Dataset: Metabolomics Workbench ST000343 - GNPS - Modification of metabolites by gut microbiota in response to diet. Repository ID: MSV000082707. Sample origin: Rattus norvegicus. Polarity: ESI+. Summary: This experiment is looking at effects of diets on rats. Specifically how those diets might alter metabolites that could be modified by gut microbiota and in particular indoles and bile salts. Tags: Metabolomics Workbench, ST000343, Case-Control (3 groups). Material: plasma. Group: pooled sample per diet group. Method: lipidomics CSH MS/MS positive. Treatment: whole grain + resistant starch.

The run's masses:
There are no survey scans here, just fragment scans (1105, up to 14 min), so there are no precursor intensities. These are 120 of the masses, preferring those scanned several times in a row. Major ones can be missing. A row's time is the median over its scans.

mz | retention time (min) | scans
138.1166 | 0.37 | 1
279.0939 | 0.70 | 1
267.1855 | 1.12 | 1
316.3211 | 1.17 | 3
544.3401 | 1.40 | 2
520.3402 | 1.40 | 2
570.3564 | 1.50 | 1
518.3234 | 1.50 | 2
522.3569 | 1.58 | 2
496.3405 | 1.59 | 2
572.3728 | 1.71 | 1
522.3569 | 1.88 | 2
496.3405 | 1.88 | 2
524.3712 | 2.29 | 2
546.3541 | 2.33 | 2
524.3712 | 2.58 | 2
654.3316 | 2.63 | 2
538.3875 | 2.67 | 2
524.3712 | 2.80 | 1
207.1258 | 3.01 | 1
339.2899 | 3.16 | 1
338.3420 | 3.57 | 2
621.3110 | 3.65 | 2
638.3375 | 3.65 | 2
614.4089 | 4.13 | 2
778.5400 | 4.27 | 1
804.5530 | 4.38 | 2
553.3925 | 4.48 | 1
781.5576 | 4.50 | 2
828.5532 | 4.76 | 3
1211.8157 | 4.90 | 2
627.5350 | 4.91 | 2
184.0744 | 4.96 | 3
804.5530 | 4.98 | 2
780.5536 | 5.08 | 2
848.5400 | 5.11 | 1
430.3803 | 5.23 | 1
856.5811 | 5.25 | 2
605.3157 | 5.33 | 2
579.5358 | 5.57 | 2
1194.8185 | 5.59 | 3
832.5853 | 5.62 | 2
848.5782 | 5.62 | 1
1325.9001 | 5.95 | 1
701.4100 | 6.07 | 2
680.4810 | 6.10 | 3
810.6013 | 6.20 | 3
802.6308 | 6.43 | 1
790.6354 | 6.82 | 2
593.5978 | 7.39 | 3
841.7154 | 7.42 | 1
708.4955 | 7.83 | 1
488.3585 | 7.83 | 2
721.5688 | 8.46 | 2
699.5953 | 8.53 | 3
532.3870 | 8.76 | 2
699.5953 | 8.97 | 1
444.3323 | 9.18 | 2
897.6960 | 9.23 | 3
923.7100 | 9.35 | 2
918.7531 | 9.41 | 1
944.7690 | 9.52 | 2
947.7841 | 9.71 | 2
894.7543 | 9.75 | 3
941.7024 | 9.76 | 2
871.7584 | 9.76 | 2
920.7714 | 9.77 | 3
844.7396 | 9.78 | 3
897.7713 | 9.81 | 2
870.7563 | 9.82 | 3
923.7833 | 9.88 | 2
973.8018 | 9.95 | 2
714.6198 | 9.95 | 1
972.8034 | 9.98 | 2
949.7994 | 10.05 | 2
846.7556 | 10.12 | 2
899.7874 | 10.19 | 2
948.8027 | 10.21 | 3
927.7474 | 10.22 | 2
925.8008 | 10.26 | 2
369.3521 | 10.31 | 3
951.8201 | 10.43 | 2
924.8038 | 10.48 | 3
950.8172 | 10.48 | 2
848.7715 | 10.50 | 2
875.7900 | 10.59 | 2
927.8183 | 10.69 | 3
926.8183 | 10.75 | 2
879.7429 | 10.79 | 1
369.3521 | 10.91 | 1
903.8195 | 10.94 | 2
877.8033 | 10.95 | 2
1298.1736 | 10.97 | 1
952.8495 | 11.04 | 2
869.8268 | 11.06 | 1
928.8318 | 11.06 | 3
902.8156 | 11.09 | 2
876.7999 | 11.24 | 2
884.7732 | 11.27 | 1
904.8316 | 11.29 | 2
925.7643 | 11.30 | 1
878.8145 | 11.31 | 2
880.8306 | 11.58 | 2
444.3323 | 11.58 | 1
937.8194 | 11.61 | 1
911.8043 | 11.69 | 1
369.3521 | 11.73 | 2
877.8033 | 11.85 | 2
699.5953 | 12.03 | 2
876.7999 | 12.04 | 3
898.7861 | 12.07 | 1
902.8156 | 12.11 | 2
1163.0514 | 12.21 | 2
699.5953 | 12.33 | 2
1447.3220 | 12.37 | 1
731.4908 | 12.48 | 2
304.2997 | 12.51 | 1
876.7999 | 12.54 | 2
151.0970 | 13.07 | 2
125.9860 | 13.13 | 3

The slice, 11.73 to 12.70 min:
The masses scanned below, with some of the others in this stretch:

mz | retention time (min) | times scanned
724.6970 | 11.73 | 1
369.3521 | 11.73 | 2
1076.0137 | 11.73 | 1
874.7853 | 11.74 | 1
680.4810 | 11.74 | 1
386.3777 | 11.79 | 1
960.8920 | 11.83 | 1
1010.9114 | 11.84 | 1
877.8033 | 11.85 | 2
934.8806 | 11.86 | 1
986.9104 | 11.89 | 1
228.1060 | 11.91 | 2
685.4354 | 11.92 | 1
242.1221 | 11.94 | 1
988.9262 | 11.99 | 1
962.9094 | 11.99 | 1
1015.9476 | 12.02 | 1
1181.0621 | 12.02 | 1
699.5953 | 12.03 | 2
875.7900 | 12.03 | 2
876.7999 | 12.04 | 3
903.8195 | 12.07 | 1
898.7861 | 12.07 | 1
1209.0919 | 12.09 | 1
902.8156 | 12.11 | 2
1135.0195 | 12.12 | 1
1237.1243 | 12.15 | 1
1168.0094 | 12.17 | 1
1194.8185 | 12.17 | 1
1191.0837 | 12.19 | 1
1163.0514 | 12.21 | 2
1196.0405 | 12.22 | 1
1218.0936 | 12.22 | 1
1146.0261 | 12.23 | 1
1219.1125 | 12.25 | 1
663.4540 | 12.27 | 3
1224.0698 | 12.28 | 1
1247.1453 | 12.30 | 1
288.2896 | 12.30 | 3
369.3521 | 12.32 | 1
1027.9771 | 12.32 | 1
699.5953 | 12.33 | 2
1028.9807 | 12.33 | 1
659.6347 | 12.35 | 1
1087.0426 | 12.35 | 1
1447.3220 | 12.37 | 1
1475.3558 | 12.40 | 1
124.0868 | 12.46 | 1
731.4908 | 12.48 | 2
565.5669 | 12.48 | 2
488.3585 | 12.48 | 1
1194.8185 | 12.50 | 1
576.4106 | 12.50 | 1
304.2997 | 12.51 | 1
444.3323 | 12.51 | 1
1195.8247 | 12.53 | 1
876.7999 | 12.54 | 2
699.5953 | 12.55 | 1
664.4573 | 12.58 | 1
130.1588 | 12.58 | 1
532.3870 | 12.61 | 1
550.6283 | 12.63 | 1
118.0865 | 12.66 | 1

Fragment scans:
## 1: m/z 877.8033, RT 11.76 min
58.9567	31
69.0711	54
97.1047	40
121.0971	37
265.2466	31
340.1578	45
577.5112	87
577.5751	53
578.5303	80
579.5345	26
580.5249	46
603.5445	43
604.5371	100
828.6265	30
Ion formula probably C55H106NO6+. The selected precursor is its M+1 isotope peak.

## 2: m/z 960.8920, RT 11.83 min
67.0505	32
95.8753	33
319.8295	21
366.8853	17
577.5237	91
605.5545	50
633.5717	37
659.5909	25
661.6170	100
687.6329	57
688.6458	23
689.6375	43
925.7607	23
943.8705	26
Ion formula probably C61H118NO6+. A better scan would help confirm this.

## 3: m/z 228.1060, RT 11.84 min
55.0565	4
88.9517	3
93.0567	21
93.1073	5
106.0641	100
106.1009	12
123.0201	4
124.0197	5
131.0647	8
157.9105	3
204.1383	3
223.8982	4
Likely formula C11H17NO2S ([M+H]+, ion C11H18NO2S+). A better scan would help confirm this. (p = 0.73).
Assigned peaks:
106.0641: C7H8N+
93.0567: C6H7N+•

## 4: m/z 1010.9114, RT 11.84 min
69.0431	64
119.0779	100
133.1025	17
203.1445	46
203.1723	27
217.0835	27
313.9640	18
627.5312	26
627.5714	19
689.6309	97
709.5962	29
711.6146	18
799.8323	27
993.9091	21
Ion formula probably C65H120NO6+.

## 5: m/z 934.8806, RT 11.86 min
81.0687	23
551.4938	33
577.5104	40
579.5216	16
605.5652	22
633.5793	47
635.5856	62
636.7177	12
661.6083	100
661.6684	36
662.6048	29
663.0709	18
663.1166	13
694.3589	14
The ion is C59H116NO6+.

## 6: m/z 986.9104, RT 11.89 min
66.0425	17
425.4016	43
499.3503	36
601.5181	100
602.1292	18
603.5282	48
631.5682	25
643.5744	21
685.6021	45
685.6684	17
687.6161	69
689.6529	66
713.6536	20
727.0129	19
The ion is C63H120NO6+.

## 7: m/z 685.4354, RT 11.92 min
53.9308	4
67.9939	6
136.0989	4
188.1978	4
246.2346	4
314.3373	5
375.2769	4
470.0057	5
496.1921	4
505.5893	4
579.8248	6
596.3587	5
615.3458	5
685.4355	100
The ion is C42H63NaO4P+. This ion alone may not settle the call.

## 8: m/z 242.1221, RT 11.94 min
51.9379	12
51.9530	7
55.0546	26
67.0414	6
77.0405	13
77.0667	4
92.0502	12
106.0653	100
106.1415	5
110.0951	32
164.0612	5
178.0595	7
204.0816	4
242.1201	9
No confident match or formula.

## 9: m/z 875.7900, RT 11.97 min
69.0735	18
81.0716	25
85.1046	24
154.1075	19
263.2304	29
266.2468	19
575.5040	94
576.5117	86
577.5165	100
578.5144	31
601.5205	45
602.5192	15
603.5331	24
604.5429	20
Ion formula probably C55H104NO6+. The selected precursor is its M+1 isotope peak. (p = 0.64)

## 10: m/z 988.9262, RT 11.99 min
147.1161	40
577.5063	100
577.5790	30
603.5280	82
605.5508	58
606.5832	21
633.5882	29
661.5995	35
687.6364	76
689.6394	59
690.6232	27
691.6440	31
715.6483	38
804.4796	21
The ion is C63H122NO6+. (p = 0.99). Likely class: Glycerolipids.
Assigned peaks:
689.6394: C45H85O4+
661.5995: C42H79NO4+•
605.5508: C39H73O4+
577.5063: C36H67NO4+•
147.1161: C11H15+

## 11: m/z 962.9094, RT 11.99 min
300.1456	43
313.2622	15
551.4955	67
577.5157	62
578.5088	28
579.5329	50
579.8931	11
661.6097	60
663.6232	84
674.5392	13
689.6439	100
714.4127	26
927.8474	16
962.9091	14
Level 3: TG 58:1 | C61H116O6 | [M+NH4]+. Sum composition; the individual chains are not resolved.
Assigned peaks:
962.9091: C61H120NO6+ (precursor)
689.6439: C45H85O4+
661.6097: C43H81O4+
579.5329: C37H71O4+
577.5157: C37H69O4+

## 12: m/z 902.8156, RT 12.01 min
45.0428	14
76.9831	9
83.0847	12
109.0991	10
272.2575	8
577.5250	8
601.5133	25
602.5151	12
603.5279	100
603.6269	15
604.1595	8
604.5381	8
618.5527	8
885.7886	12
The ion is C57H108NO6+.

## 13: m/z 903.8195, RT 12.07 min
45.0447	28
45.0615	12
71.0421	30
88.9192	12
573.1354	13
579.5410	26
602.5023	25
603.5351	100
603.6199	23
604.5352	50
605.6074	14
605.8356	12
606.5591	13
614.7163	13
Ion formula probably C61H107O4+. A better scan would help confirm this. Some main peaks are unassigned, so the spectrum may be mixed.

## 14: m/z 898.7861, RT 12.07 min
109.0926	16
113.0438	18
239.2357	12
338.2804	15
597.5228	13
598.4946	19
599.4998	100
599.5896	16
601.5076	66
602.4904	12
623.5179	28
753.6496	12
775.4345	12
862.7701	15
Ion formula probably C57H104NO6+.

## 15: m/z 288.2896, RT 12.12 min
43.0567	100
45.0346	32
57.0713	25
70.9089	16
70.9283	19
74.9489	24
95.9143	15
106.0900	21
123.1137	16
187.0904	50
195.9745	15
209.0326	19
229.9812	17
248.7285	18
Ion formula probably C17H38NO2+. Some main peaks are unassigned, so the spectrum may be mixed.

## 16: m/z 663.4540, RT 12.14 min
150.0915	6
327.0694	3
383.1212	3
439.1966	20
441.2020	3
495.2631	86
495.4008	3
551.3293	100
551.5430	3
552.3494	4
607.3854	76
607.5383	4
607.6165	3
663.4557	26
The ion is C42H64O4P+. A better scan would help confirm this.

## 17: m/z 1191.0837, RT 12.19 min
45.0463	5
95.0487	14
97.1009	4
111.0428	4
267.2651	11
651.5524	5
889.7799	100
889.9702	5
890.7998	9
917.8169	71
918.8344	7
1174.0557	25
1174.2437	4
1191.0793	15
Neutral losses: NH3 to 1174.0557.

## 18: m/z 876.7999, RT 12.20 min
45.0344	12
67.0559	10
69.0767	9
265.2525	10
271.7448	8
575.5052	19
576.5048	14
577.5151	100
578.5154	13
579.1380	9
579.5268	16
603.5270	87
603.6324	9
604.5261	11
Ion formula probably C55H106NO6+.

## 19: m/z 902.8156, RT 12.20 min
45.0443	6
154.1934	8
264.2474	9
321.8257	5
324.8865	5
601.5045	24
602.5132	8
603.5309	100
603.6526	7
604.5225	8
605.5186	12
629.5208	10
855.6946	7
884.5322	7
The ion is C57H108NO6+. (p = 1.00). Likely class: Glycerolipids.
Assigned peaks:
603.5309: C39H71O4+
602.5132: C38H68NO4+
601.5045: C38H67NO4+•

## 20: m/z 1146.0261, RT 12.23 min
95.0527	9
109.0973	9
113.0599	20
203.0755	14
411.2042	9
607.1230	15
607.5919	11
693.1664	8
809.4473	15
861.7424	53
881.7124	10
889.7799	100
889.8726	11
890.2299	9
Not annotated.

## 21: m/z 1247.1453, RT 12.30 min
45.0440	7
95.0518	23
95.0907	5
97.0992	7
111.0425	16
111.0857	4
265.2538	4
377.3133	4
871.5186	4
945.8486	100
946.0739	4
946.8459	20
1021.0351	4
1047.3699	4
Ion formula probably C78H152NO9+. (p = 0.58).
Assigned peaks:
945.8486: C60H113O7+
Ranked candidates for C78H148O9 [M+NH4]+:
CCCCCCCCCCCCCCCCCC(=O)OCC(OC(=O)CCCCCCCCCCCCCCCCC)C1OCC(OC(=O)CCCCCCCCCCCCCCCCC)C1OC(=O)CCCCCCCCCCCCCCCCC (21%)
CC(C)CCCCCCCCCCCCCCC(=O)OCC(OC(=O)CCCCCCCCCCCCCCC(C)C)C1OCC(OC(=O)CCCCCCCCCCCCCCC(C)C)C1OC(=O)CCCCCCCCCCCCCCC(C)C (6%)
not listed (73%)

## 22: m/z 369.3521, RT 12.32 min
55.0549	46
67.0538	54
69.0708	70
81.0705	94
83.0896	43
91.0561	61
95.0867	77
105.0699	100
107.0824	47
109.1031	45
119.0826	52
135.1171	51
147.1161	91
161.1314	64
The ion is C27H45+. A better scan would help confirm this.

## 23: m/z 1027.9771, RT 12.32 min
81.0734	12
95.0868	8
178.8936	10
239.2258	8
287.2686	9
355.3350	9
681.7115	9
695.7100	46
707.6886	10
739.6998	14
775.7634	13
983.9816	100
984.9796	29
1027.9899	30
Neutral losses: CO2 to 983.9816.

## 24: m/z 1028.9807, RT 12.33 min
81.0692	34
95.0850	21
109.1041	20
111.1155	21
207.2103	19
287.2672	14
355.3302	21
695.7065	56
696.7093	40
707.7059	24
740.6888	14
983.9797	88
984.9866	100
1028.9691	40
Neutral losses: CO2 to 984.9866.

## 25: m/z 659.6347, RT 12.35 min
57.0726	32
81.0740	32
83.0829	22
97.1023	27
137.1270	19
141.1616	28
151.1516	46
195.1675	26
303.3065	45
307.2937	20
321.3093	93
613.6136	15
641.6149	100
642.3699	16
Ion formula probably C44H83O3+. A better scan would help confirm this. Some main peaks are unassigned, so the spectrum may be mixed.

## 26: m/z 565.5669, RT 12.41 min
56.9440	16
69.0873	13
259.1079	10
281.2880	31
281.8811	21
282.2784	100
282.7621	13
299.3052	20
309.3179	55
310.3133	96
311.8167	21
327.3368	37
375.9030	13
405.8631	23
Likely formula C36H72N2O2 ([M+H]+, ion C36H73N2O2+).

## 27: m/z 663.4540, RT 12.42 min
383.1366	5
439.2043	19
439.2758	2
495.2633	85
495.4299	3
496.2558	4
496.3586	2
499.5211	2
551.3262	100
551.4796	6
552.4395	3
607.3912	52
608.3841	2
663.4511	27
[M+H]+ of Tris(2,4-di-tert-butylphenyl)phosphate (C42H63O4P); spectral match. c1(OP(=O)(Oc2ccc(C(C)(C)C)cc2C(C)(C)C)Oc2ccc(C(C)(C)C)cc2C(C)(C)C)ccc(C(C)(C)C)cc1C(C)(C)C.
Assigned peaks:
663.4511: C42H64O4P+ (precursor)
607.3912: C38H56O4P+
551.3262: C34H48O4P+
495.2633: C30H40O4P+

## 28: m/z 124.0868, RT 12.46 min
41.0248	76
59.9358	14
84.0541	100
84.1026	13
Ion formula probably C6H10N3+. A better scan would help confirm this. Some main peaks are unassigned, so the spectrum may be mixed.

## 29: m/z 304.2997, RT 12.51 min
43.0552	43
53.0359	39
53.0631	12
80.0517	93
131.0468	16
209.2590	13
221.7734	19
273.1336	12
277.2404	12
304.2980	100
The ion is C21H38N+. Some main peaks are unassigned, so the spectrum may be mixed.

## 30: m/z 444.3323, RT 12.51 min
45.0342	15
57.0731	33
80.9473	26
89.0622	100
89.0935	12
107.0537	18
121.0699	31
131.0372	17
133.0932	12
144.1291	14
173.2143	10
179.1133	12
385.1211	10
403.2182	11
Ion formula probably C24H46NO6+. Some main peaks are unassigned, so the spectrum may be mixed.

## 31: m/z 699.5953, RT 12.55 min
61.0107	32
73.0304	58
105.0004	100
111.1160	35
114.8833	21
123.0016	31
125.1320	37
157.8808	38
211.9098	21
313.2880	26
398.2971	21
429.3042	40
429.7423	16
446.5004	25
Not annotated.

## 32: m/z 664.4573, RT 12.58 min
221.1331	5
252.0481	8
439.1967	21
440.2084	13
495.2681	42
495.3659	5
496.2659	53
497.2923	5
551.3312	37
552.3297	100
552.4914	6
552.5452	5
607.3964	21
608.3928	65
Candidate ion formulas, none certain: C34H67NO9P+ 0.14. Neutral losses: C4H8 to 608.3928.

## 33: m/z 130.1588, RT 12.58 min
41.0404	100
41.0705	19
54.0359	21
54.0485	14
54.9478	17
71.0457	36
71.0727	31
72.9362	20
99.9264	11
Ion formula probably C8H20N+. A better scan would help confirm this. Some main peaks are unassigned, so the spectrum may be mixed.

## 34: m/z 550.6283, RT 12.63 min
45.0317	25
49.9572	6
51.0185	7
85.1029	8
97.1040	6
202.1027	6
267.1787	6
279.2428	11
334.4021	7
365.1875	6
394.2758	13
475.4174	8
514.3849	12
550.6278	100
Ion formula probably C38H80N+. A better scan would help confirm this.

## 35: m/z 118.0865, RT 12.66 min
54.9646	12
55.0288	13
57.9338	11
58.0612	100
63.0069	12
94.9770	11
Ion formula probably C5H12NO2+. Some main peaks are unassigned, so the spectrum may be mixed.

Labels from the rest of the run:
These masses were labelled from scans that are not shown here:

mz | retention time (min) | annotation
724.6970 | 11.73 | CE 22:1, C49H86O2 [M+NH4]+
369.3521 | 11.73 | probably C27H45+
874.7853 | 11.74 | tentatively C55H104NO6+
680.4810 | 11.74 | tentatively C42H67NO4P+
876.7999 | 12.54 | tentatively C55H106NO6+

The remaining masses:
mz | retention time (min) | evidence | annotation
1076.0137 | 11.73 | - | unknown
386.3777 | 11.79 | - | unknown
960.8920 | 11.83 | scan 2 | tentatively C61H118NO6+
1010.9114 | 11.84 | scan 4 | tentatively C65H120NO6+
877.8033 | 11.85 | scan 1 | perhaps an isotope peak of C55H106NO6+
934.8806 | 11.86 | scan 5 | probably C59H116NO6+
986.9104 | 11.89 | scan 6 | probably C63H120NO6+
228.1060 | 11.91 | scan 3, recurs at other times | probably C11H17NO2S [M+H]+ (perhaps background, or a peak's tail)
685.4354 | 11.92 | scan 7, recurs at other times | probably C42H63NaO4P+ (perhaps background, or a peak's tail)
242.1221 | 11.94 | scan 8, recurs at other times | unknown (perhaps background, or a peak's tail)
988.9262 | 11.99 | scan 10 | C63H122NO6+
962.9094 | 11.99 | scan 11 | TG 58:1, C61H116O6 [M+NH4]+
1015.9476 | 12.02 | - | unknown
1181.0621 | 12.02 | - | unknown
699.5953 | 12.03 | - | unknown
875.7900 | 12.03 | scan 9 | perhaps an isotope peak of C55H104NO6+
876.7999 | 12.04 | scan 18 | tentatively C55H106NO6+
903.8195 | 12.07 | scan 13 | tentatively C61H107O4+ (the spectrum may be mixed)
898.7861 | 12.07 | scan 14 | tentatively C57H104NO6+
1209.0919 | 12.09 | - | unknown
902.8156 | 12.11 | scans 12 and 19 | probably C57H108NO6+
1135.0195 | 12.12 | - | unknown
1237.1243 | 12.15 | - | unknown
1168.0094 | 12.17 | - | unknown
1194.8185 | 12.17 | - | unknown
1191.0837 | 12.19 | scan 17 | unknown
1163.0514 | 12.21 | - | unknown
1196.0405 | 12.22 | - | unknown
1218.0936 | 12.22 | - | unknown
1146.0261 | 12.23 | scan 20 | unknown
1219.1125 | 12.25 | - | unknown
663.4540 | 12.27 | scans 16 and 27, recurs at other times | putatively Tris(2,4-di-tert-butylphenyl)phosphate, C42H63O4P [M+H]+, usually a lab contaminant (perhaps background, or a peak's tail)
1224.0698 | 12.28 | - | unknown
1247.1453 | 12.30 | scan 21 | tentatively C78H152NO9+
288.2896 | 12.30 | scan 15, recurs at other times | tentatively C17H38NO2+ (the spectrum may be mixed) (perhaps background, or a peak's tail)
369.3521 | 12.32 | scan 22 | probably C27H45+
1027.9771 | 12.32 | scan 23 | unknown
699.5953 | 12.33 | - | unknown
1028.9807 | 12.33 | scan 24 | unknown
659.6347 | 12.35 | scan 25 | tentatively C44H83O3+ (the spectrum may be mixed)
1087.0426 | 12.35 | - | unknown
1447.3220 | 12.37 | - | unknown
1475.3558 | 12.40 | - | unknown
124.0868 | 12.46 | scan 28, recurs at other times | tentatively C6H10N3+ (the spectrum may be mixed) (perhaps background, or a peak's tail)
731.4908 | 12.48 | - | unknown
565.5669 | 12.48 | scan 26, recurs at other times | probably C36H72N2O2 [M+H]+ (perhaps background, or a peak's tail)
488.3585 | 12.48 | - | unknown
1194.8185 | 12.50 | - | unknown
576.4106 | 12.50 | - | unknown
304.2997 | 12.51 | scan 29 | probably C21H38N+ (the spectrum may be mixed)
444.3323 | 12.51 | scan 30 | tentatively C24H46NO6+ (the spectrum may be mixed)
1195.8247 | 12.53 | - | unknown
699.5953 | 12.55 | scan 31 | unknown
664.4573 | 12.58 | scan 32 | unknown
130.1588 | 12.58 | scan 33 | tentatively C8H20N+ (the spectrum may be mixed)
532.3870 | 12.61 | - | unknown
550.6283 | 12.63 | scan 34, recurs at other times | tentatively C38H80N+ (perhaps background, or a peak's tail)
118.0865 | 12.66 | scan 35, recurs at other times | tentatively C5H12NO2+ (the spectrum may be mixed) (perhaps background, or a peak's tail)